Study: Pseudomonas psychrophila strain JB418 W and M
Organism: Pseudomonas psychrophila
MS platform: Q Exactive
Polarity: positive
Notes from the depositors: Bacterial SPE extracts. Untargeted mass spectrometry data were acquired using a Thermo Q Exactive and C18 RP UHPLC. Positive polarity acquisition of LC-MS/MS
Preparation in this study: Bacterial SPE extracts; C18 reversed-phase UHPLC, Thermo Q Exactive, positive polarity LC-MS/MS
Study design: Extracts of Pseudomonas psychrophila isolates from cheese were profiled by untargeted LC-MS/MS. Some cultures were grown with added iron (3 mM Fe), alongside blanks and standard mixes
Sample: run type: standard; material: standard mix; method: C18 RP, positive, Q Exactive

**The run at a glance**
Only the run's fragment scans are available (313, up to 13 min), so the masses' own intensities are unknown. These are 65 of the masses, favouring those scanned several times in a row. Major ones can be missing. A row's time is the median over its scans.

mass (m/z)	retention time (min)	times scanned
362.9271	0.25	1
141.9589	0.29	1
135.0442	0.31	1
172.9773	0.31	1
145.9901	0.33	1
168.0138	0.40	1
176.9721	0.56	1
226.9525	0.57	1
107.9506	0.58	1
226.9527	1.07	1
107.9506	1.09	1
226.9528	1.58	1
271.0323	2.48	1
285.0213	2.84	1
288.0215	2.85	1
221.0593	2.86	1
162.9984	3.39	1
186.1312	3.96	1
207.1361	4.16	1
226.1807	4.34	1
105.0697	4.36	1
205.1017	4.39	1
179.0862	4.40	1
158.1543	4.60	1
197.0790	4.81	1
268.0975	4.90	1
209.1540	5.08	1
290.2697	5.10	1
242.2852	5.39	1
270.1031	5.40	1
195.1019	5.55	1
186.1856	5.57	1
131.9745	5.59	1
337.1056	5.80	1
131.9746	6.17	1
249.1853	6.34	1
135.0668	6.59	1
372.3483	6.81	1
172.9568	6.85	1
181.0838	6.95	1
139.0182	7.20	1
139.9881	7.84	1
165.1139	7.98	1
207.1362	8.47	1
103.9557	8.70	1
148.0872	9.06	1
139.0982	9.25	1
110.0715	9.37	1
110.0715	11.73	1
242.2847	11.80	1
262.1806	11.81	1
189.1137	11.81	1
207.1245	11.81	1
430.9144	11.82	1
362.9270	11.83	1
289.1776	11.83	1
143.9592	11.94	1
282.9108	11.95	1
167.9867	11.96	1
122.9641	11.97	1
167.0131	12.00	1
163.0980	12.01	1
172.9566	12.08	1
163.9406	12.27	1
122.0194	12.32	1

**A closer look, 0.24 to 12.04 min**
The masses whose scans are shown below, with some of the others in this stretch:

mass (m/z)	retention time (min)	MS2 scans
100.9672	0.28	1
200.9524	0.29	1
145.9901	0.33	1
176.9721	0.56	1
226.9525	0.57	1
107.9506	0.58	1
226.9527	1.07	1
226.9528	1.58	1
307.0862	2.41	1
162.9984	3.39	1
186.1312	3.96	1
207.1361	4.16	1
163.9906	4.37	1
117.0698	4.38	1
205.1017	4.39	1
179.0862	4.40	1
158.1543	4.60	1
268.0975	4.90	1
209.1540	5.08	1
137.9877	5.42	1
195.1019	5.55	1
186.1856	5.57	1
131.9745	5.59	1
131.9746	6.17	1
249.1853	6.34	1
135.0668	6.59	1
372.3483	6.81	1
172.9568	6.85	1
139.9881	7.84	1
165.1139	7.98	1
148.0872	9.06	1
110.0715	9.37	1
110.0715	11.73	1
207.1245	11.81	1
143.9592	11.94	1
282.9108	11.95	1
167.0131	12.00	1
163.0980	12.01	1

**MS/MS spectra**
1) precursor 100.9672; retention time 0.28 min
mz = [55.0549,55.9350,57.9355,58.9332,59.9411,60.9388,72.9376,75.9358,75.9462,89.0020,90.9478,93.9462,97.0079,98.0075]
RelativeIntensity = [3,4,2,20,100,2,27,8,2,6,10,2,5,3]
Likely inorganic or metal-containing ion. Confidence 0.80.

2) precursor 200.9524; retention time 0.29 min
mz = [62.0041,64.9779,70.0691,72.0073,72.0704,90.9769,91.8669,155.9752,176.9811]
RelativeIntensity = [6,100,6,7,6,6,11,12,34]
Likely inorganic or metal-containing ion. Confidence 0.80.

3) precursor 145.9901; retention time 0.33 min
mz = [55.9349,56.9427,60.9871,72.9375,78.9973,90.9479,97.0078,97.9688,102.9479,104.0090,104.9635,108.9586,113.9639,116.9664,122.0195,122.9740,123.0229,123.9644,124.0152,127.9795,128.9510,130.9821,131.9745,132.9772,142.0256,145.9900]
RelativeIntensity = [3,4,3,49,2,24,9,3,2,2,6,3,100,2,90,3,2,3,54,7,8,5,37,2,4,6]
Likely inorganic or metal-containing ion. Confidence 0.80.

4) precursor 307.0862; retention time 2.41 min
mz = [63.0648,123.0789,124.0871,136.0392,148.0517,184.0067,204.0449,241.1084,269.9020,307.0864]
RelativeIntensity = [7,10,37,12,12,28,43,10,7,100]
Likely Cc1cc(C)nc(NS(=O)(=O)c2ccc(NC=O)cc2)n1 (C13H14N4O3S, [M+H]+). Confidence 0.71. Class: Benzene and substituted derivatives.
Ranked candidates for C13H14N4O3S [M+H]+:
- Cc1cc(C)nc(NS(=O)(=O)c2ccc(NC=O)cc2)n1: 0.71
- something else: 0.29
Peaks:
- m/z 307.0864 C13H15N4O3S+ (precursor)
- m/z 241.1084 C13H13N4O+
- m/z 204.0449 C6H10N3O3S+
- m/z 184.0067 C7H6NO3S+ (piece *S(=O)(=O)c1ccc(NC=O)cc1)
- m/z 136.0392 C7H6NO2+
- m/z 124.0871 C6H10N3+ (piece *Nc1nc(C)cc(C)n1)
- m/z 123.0789 C6H9N3+•

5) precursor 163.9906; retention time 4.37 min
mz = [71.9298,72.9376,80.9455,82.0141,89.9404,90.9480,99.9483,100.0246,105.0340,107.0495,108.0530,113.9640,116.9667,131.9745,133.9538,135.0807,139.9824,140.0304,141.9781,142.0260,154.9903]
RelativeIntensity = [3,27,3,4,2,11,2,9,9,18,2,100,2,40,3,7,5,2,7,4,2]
Likely inorganic or metal-containing ion. Confidence 0.80.

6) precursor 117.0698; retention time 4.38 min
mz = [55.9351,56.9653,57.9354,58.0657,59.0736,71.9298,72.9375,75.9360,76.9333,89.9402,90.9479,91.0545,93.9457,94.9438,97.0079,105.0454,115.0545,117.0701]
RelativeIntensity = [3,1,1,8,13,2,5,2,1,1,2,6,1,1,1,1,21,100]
Composition C9H9+; not identified further. May be an in-source fragment.

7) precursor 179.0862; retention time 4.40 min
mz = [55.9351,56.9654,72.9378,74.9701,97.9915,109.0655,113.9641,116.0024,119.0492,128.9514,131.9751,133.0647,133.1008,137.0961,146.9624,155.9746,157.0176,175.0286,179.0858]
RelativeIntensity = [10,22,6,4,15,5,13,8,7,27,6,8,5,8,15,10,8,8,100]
Not annotated.

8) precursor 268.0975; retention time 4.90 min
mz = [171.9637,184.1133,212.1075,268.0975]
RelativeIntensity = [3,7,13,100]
Tentative composition C16H14NO3+. Confidence 0.52.
Peaks:
- m/z 268.0975 C16H14NO3+ (precursor)
- m/z 212.1075 C14H14NO+

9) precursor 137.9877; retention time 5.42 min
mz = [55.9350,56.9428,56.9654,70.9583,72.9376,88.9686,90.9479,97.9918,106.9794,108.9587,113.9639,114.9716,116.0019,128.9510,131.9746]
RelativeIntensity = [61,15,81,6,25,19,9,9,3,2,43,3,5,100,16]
Likely inorganic or metal-containing ion. Confidence 0.80.

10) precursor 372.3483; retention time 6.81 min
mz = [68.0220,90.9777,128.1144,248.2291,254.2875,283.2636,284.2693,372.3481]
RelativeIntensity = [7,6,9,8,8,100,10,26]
Tentative composition C22H46NO3+. Confidence 0.65.
Peaks:
- m/z 372.3481 C22H46NO3+ (precursor)
- m/z 283.2636 C18H35O2+

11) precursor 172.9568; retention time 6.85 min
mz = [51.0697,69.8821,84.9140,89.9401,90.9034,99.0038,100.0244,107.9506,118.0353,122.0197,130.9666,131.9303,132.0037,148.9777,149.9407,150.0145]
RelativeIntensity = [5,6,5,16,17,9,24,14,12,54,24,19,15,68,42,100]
Likely inorganic or metal-containing ion. Confidence 0.80.

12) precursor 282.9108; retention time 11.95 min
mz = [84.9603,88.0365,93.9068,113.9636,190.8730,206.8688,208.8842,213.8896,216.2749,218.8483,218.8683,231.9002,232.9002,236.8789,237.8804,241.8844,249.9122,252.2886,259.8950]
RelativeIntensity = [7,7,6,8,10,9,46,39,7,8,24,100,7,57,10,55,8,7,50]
Likely inorganic or metal-containing ion. Confidence 0.80.

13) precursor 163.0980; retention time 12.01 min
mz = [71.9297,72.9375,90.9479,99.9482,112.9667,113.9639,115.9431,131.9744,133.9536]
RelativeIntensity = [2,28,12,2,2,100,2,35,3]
Tentative composition C8H11N4+. The call may need more than this one scan. Much of the strong signal is not assigned to this ion.

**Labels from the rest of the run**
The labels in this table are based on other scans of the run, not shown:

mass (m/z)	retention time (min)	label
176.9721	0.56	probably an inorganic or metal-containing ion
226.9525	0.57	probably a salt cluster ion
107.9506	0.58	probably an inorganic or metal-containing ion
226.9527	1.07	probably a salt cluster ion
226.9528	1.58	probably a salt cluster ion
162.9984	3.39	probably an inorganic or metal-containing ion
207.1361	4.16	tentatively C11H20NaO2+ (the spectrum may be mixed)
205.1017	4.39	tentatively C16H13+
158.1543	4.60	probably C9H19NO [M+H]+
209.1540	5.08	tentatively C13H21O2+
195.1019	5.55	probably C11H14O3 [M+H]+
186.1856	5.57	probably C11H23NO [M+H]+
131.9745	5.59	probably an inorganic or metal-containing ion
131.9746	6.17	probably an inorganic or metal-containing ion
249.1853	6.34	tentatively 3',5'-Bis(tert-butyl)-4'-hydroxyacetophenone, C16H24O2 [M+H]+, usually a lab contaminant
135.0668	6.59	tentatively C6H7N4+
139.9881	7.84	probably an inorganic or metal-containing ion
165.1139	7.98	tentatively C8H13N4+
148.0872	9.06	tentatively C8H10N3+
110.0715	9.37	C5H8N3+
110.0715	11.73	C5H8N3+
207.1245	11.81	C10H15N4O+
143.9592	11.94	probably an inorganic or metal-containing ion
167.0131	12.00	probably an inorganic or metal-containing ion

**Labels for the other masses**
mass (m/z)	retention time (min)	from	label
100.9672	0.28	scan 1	probably an inorganic or metal-containing ion
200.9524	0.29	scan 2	probably an inorganic or metal-containing ion
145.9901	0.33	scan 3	probably an inorganic or metal-containing ion
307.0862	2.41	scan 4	likely Cc1cc(C)nc(NS(=O)(=O)c2ccc(NC=O)cc2)n1, C13H14N4O3S [M+H]+
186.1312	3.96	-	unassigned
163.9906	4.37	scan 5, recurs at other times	probably an inorganic or metal-containing ion (perhaps background, or a peak's tail)
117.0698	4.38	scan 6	probably C9H9+
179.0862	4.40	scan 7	unassigned
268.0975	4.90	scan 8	tentatively C16H14NO3+
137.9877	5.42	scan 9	probably an inorganic or metal-containing ion
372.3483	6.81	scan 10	tentatively C22H46NO3+
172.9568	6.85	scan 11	probably an inorganic or metal-containing ion
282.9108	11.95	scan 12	probably an inorganic or metal-containing ion
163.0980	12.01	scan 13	tentatively C8H11N4+ (the spectrum may be mixed)